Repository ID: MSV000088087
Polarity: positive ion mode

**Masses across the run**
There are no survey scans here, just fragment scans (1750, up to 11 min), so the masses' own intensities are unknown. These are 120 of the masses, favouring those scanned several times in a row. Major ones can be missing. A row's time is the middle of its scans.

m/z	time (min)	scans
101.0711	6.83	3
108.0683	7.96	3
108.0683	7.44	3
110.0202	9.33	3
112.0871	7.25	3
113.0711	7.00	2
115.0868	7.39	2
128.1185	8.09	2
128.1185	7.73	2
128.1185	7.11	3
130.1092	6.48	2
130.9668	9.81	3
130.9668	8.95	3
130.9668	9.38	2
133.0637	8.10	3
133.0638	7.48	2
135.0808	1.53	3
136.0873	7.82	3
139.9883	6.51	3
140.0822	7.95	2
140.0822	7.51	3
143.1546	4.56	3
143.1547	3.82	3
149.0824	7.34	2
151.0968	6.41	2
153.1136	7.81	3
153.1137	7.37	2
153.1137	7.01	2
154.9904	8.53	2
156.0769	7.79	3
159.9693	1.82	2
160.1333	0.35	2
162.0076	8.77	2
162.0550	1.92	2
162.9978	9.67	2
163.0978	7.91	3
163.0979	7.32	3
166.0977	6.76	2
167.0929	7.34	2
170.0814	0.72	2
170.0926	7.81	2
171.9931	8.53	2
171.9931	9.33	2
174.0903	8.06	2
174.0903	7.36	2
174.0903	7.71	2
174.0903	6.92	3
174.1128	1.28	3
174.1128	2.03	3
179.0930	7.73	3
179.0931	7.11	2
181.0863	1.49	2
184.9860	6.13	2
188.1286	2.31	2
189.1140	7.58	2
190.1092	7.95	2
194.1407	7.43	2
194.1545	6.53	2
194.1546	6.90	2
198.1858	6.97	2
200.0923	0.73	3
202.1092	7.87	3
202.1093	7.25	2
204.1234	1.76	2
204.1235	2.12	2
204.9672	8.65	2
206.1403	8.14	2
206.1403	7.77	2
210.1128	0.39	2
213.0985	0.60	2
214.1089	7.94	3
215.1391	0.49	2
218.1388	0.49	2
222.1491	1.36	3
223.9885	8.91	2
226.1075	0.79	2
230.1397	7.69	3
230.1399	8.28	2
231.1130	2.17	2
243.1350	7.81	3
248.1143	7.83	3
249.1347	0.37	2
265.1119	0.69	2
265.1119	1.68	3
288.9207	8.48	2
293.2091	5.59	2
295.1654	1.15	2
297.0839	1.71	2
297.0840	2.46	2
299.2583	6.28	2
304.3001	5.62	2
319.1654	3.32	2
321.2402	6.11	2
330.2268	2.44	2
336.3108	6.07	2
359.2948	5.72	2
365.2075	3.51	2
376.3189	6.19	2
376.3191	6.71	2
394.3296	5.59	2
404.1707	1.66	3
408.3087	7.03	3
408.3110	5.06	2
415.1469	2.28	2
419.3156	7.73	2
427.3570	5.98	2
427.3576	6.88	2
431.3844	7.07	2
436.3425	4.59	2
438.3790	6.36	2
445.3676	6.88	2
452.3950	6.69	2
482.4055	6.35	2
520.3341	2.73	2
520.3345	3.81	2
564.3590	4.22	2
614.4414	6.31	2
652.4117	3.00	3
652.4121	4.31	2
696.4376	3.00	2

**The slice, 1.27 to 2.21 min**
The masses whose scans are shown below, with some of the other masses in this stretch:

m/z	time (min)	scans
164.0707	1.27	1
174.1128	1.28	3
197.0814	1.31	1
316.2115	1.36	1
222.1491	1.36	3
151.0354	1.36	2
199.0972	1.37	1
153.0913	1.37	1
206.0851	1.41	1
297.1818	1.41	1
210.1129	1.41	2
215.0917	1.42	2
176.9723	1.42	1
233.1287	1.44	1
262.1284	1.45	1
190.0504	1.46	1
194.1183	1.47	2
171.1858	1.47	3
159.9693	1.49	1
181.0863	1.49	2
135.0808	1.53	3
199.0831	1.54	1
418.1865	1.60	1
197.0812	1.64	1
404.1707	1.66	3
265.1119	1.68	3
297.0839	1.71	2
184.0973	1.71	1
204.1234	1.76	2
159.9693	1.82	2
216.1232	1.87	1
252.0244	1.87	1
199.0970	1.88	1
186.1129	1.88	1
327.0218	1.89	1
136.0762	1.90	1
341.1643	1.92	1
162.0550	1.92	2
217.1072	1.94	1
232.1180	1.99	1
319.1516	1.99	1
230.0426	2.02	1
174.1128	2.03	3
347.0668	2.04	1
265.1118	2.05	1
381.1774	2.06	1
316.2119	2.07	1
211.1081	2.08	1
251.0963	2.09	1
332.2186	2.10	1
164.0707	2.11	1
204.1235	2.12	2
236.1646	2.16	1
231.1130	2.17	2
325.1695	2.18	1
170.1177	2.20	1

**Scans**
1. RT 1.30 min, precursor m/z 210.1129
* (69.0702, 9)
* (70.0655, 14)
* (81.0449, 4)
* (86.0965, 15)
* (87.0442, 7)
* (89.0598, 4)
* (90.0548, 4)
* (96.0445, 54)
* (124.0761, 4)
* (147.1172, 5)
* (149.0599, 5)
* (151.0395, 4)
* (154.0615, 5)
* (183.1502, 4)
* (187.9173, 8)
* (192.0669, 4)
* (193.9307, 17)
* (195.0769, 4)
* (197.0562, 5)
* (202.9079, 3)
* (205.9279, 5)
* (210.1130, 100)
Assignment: C11H16NO3+; most likely C11H15NO3 as [M+H]+. No structure assigned.
Peaks:
69.0702 = C5H9+
70.0655 = C4H8N+
86.0965 = C5H12N+
87.0442 = C4H7O2+
90.0548 = C3H8NO2+
96.0445 = C5H6NO+
124.0761 = C7H10NO+ loss of C4H6O2
149.0599 = C9H9O2+ loss of C2H7NO
151.0395 = C8H7O3+ loss of C3H9N
210.1130 = precursor

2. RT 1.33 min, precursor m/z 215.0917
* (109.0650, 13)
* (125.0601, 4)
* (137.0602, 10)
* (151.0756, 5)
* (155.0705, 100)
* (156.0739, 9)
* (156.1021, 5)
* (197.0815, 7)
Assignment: C10H15O5+; most likely C10H14O5 as [M+H]+. No structure assigned.
Peaks:
109.0650 = C7H9O+
125.0601 = C7H9O2+ loss of C3H6O3
137.0602 = C8H9O2+ loss of C2H6O3
151.0756 = C9H11O2+ loss of CH2O2 + H2O
155.0705 = C8H11O3+ loss of C2H4O2
197.0815 = C10H13O4+ loss of H2O

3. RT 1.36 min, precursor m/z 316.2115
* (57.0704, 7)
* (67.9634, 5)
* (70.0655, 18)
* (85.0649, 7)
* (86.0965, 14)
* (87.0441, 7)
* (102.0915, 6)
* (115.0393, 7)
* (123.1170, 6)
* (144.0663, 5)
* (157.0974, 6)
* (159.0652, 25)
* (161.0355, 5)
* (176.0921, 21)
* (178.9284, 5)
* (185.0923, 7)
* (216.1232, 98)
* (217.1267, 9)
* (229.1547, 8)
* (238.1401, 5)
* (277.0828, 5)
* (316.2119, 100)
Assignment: Tentatively COC(=O)CCC(=O)OCCN1C(C)(C)CC(O)CC1(C)C (C16H29NO5, [M+H]+).
Peaks:
57.0704 = C4H9+
70.0655 = C4H8N+
85.0649 = C5H9O+
86.0965 = C5H12N+
87.0441 = C4H7O2+
102.0915 = C5H12NO+
115.0393 = C5H7O3+
123.1170 = C9H15+
144.0663 = C6H10NO3+
159.0652 = C7H11O4+
176.0921 = C7H14NO4+
216.1232 = C10H18NO4+
316.2119 = precursor
Possible structures for C16H29NO5 [M+H]+ (probability):
61% COC(=O)CCC(=O)OCCN1C(C)(C)CC(O)CC1(C)C
6% C=C(CC(=O)OC)OOCCN1C(C)(C)CC(O)CC1(C)C
3% COC(=O)CCC(=O)OCCN1C(C)(C)CCC(O)C1(C)C
30% something else

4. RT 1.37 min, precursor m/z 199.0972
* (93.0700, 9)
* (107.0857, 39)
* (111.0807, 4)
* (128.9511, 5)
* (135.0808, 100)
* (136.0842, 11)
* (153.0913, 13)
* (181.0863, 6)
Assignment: Ion formula probably C10H15O4+. This ion alone may not settle the call.
Peaks:
93.0700 = C7H9+
107.0857 = C8H11+ loss of C2H4O4
111.0807 = C7H11O+ loss of C3H4O3
135.0808 = C9H11O+ loss of CH2O2 + H2O
153.0913 = C9H13O2+ loss of CH2O2
181.0863 = C10H13O3+ loss of H2O

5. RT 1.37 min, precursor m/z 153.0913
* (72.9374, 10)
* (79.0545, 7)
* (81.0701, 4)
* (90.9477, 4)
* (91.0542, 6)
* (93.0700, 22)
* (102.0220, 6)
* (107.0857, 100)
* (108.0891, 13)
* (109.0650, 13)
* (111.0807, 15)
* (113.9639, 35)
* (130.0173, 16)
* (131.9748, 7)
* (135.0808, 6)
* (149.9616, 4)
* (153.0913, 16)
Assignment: C9H13O2+; most likely C9H12O2 as [M+H]+. No structure assigned.
Peaks:
79.0545 = C6H7+ loss of C3H6O2
81.0701 = C6H9+ loss of C3H4O2
91.0542 = C7H7+ loss of C2H6O2
93.0700 = C7H9+ loss of C2H4O2
107.0857 = C8H11+ loss of CH2O2
109.0650 = C7H9O+ loss of C2H4O
111.0807 = C7H11O+ loss of C2H2O
135.0808 = C9H11O+ loss of H2O
153.0913 = precursor

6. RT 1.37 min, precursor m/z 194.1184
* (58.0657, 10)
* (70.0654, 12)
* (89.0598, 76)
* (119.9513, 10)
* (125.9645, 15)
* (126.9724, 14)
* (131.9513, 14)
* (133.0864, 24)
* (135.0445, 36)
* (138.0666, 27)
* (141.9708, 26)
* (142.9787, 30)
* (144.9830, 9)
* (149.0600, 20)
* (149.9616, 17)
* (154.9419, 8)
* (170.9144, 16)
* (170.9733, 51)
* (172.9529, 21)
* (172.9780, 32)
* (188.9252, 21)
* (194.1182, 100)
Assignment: Ion formula probably C11H16NO2+. This scan alone may not settle the call.

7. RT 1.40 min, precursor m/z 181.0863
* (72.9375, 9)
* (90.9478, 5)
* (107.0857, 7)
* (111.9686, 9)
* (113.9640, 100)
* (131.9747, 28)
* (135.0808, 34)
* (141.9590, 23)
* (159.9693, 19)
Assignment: Ion formula probably C10H13O3+. Some main peaks are unassigned, so the spectrum may be mixed.

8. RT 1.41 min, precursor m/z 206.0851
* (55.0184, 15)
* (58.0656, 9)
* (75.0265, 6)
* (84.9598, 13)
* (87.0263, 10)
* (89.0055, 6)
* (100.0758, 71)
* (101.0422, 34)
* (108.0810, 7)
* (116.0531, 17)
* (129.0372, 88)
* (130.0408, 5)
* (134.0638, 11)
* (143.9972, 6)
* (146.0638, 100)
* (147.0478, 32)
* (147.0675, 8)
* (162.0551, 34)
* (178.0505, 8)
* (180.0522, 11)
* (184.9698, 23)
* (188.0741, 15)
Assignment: C8H16NO3S+; most likely C8H15NO3S as [M+H]+. No structure assigned.
Peaks:
55.0184 = C3H3O+
58.0656 = C3H8N+
75.0265 = C3H7S+
87.0263 = C4H7S+
89.0055 = C3H5OS+
100.0758 = C5H10NO+
101.0422 = C5H9S+
108.0810 = C7H10N+
116.0531 = C5H10NS+ loss of C3H6O3
129.0372 = C6H9OS+ loss of C2H7NO2
134.0638 = C5H12NOS+ loss of C3H4O2
146.0638 = C6H12NOS+ loss of C2H4O2
147.0478 = C6H11O2S+ loss of C2H5NO
188.0741 = C8H14NO2S+ loss of H2O
Possible structures for C8H15NO3S [M+H]+ (probability):
12% 3-[(2R)-2-acetamidopropyl]sulfanylpropanoic acid, CC(=O)NC(C)CSCCC(=O)O
8% 3-(3-acetamidopropylsulfanyl)propanoic acid, CC(=O)NCCCSCCC(=O)O
80% something else

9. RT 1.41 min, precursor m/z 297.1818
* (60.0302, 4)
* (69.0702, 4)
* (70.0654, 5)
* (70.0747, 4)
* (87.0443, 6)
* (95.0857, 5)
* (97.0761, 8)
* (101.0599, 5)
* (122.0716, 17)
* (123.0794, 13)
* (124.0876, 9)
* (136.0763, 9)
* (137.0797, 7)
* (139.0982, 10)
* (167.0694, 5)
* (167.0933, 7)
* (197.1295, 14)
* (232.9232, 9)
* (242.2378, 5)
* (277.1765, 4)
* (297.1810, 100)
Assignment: Ion formula probably C15H25N2O4+. This scan alone may not settle the call.

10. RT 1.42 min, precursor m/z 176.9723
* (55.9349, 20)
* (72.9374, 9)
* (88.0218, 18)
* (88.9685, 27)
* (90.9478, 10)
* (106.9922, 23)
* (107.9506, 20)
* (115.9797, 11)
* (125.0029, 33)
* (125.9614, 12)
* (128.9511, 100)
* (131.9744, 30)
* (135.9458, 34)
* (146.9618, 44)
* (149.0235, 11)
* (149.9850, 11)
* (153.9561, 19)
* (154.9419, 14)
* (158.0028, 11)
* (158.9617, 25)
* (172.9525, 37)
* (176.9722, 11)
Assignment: Likely inorganic or metal-containing ion.

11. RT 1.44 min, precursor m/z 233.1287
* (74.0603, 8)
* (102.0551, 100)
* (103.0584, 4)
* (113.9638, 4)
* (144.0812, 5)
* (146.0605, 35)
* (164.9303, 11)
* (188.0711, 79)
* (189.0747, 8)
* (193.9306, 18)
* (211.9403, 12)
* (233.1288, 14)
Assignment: Likely 2-(dimethylamino)-3-(1H-indol-3-yl)propanoic acid, CN(C)C(Cc1c[nH]c2ccccc12)C(=O)O (C13H16N2O2, [M+H]+).
Peaks:
74.0603 = C3H8NO+
102.0551 = C4H8NO2+ (piece *C(C(=O)O)N(C)C)
144.0812 = C10H10N+ loss of C3H7NO2
146.0605 = C9H8NO+ loss of C4H9NO
188.0711 = C11H10NO2+ loss of C2H7N
233.1288 = precursor
Possible structures for C13H16N2O2 [M+H]+ (probability):
71% 2-(dimethylamino)-3-(1H-indol-3-yl)propanoic acid, CN(C)C(Cc1c[nH]c2ccccc12)C(=O)O
29% something else

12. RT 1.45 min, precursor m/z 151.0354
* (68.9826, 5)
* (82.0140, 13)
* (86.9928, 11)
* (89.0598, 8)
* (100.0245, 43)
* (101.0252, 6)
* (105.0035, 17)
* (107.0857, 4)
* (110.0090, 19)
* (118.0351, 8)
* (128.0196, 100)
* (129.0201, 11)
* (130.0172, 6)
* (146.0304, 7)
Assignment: Reads as magnesium adduct ion (MgC5H7N2O2+).

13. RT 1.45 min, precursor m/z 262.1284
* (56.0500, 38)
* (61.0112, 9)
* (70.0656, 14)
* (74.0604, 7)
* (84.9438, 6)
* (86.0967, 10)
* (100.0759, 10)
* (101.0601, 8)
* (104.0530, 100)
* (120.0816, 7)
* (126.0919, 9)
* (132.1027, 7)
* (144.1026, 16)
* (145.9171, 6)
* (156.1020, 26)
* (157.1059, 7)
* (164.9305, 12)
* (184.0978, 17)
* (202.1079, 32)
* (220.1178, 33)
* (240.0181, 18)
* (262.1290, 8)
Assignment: The ion is C11H20NO6+.
Peaks:
56.0500 = C3H6N+
70.0656 = C4H8N+
74.0604 = C3H8NO+
86.0967 = C5H12N+
100.0759 = C5H10NO+
101.0601 = C5H9O2+
120.0816 = C8H10N+
126.0919 = C7H12NO+
132.1027 = C6H14NO2+
144.1026 = C7H14NO2+
156.1020 = C8H14NO2+
184.0978 = C9H14NO3+ loss of C2H6O3
202.1079 = C9H16NO4+ loss of C2H4O2
220.1178 = C9H18NO5+ loss of C2H2O
262.1290 = precursor

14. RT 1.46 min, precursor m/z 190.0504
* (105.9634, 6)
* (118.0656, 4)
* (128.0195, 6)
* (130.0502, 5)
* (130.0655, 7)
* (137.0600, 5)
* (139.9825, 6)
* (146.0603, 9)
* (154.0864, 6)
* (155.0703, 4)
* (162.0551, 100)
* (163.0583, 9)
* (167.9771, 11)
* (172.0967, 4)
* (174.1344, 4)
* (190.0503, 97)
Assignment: C10H8NO3+; most likely C10H7NO3 as [M+H]+. No structure assigned. This scan alone may not settle the call.
Peaks:
118.0656 = C8H8N+ loss of C2O3
146.0603 = C9H8NO+ loss of CO2
162.0551 = C9H8NO2+ loss of CO
190.0503 = precursor
Possible structures for C10H7NO3 [M+H]+ (probability):
26% Kynurenic acid, O=C(O)c1cc(=O)c2ccccc2[nH]1
3% (8-hydroxyquinolin-2-yl) formate, O=COc1ccc2cccc(O)c2n1
71% something else

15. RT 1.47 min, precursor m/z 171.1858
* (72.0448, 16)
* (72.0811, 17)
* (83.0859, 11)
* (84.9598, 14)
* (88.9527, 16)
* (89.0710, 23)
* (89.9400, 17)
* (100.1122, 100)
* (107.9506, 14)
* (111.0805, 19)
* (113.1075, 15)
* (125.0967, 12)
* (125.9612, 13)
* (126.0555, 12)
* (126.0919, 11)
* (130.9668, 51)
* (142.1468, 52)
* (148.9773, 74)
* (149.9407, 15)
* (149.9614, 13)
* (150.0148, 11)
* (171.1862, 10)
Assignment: C10H23N2+; most likely C10H22N2 as [M+H]+. No structure assigned. Some main peaks are unassigned, so the spectrum may be mixed.

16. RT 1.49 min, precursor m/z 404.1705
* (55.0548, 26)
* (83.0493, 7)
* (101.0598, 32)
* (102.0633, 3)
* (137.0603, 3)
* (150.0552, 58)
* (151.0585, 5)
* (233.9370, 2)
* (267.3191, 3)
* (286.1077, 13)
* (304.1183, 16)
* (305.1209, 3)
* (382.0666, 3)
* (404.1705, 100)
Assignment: Ion formula probably C21H26NO7+.
Peaks:
55.0548 = C4H7+
83.0493 = C5H7O+
101.0598 = C5H9O2+
137.0603 = C8H9O2+
150.0552 = C8H8NO2+
286.1077 = C16H16NO4+
304.1183 = C16H18NO5+
404.1705 = precursor

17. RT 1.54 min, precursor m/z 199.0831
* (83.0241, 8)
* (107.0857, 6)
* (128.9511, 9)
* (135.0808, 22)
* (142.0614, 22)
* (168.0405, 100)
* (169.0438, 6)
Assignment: C7H11N4O3+; most likely C7H10N4O3 as [M+H]+. No structure assigned.
Peaks:
83.0241 = C3H3N2O+
142.0614 = C5H8N3O2+ loss of C2H3NO
168.0405 = C6H6N3O3+ loss of CH5N

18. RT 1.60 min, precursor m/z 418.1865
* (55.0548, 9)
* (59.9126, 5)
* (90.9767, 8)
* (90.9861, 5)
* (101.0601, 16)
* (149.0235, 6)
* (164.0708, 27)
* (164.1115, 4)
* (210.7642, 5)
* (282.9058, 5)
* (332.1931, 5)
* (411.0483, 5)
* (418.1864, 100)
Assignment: Candidate ion formulas, none certain: C22H28NO7+, score 0.65. If C22H28NO7+: assigned product ions: 164.0708 C9H10NO2+, 149.0235 C8H5O3+, 101.0601 C5H9O2+, 55.0548 C4H7+.

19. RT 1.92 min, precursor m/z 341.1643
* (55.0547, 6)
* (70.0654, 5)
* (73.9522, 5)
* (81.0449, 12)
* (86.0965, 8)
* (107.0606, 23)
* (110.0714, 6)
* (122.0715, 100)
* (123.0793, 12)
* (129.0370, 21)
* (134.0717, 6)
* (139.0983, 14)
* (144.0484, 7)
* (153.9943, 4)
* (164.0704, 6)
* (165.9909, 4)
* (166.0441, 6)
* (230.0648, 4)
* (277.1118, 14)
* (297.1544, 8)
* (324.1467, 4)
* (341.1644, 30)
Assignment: Ion formula probably C15H25N4O3S+.
Peaks:
55.0547 = C4H7+
70.0654 = C4H8N+
81.0449 = C4H5N2+
86.0965 = C5H12N+
107.0606 = C6H7N2+
110.0714 = C5H8N3+
122.0715 = C6H8N3+
123.0793 = C6H9N3+•
129.0370 = C6H9OS+
134.0717 = C7H8N3+
139.0983 = C6H11N4+
144.0484 = C6H10NOS+
164.0704 = C9H10NO2+
166.0441 = C7H8N3S+
277.1118 = C13H17N4OS+
341.1644 = precursor
Possible structures for C15H24N4O3S [M+H]+ (probability):
34% CCCS(=O)C(CCO)=C(C)N(C=O)Cc1cnc(C)nc1N
66% something else

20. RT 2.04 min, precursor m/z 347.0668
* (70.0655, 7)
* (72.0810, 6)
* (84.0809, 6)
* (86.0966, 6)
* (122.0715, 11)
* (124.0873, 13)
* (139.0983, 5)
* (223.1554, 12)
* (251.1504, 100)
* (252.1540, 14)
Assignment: Fragments with one fitting formula: 139.0983 C6H11N4+, 124.0873 C6H10N3+, 122.0715 C6H8N3+, 86.0966 C5H12N+, 84.0809 C5H10N+, 72.0810 C4H10N+, 70.0655 C4H8N+.

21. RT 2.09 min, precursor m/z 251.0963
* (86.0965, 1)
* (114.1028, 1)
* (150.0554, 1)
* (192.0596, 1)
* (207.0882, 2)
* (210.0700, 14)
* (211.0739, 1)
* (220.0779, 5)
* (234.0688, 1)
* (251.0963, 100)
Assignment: The ion is C11H15N4OS+.
Peaks:
86.0965 = C5H12N+
114.1028 = C5H12N3+
192.0596 = C9H10N3S+ loss of C2H5NO
210.0700 = C9H12N3OS+ loss of C2H3N
220.0779 = C10H12N4S+•
251.0963 = precursor

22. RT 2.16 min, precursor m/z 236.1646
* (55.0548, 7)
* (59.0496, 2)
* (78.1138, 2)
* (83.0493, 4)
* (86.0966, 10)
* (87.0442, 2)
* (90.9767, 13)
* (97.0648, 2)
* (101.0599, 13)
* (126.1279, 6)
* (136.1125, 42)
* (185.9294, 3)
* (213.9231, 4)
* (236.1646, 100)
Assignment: The ion is C14H22NO2+.
Peaks:
55.0548 = C4H7+
59.0496 = C3H7O+
83.0493 = C5H7O+
86.0966 = C5H12N+
87.0442 = C4H7O2+
97.0648 = C6H9O+
101.0599 = C5H9O2+
126.1279 = C8H16N+
136.1125 = C9H14N+
236.1646 = precursor

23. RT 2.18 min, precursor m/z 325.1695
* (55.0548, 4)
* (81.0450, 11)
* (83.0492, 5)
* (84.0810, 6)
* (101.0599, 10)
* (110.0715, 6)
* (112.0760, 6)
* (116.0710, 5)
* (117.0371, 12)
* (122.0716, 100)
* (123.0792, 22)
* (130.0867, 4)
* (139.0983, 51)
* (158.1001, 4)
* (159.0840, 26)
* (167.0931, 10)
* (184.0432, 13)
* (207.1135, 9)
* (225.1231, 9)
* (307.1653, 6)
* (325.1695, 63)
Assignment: Candidate ion formulas, none certain: C15H25N4O2S+, score 0.34. Fragments with one fitting formula: 167.0931 C7H11N4O+, 139.0983 C6H11N4+, 122.0716 C6H8N3+, 112.0760 C6H10NO+, 110.0715 C5H8N3+, 101.0599 C5H9O2+, 84.0810 C5H10N+, 83.0492 C5H7O+, 81.0450 C4H5N2+.

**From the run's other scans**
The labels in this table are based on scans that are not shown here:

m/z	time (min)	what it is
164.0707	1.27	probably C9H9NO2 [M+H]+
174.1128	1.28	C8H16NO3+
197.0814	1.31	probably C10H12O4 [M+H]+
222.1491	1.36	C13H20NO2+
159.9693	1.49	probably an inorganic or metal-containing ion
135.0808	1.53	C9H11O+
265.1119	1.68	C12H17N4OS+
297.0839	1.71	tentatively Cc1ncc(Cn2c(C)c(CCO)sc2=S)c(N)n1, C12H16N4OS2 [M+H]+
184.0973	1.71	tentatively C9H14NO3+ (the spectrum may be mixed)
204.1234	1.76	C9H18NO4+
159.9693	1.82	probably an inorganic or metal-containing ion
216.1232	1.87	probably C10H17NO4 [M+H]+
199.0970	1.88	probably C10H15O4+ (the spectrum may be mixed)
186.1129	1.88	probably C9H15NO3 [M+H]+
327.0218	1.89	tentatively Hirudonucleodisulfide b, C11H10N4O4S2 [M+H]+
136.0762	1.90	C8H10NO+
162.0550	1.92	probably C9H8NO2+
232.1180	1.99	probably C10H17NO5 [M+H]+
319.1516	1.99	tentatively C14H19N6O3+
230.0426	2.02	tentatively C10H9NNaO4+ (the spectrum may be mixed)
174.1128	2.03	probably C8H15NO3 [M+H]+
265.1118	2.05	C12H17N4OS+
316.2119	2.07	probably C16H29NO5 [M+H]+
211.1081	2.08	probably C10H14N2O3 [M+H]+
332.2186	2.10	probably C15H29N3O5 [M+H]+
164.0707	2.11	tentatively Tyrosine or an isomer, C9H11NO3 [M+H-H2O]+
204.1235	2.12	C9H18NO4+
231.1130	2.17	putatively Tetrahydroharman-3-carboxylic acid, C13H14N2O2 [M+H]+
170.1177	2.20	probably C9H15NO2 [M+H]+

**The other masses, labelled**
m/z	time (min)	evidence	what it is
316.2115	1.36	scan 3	tentatively COC(=O)CCC(=O)OCCN1C(C)(C)CC(O)CC1(C)C, C16H29NO5 [M+H]+, usually a lab contaminant
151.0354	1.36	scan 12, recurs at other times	probably a magnesium adduct ion (perhaps background, or a peak's tail)
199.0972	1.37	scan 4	tentatively C10H15O4+
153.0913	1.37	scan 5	probably C9H12O2 [M+H]+
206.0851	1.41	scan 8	probably C8H15NO3S [M+H]+
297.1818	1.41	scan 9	tentatively C15H25N2O4+
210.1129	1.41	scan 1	probably C11H15NO3 [M+H]+
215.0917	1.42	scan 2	probably C10H14O5 [M+H]+
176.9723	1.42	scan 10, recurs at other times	probably an inorganic or metal-containing ion (perhaps background, or a peak's tail)
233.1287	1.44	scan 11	likely 2-(dimethylamino)-3-(1H-indol-3-yl)propanoic acid, C13H16N2O2 [M+H]+
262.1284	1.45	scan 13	C11H20NO6+
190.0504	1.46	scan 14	probably C10H7NO3 [M+H]+
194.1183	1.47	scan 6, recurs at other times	tentatively C11H16NO2+ (perhaps background, or a peak's tail)
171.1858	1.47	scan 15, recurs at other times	probably C10H22N2 [M+H]+ (the spectrum may be mixed) (perhaps background, or a peak's tail)
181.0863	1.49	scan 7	tentatively C10H13O3+ (the spectrum may be mixed)
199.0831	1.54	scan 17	probably C7H10N4O3 [M+H]+
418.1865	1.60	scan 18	unknown
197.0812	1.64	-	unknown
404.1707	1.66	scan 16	tentatively C21H26NO7+
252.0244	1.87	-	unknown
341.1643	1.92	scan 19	tentatively C15H25N4O3S+
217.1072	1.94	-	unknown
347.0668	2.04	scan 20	unknown
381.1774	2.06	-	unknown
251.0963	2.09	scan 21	C11H15N4OS+
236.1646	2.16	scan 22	C14H22NO2+
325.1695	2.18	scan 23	unknown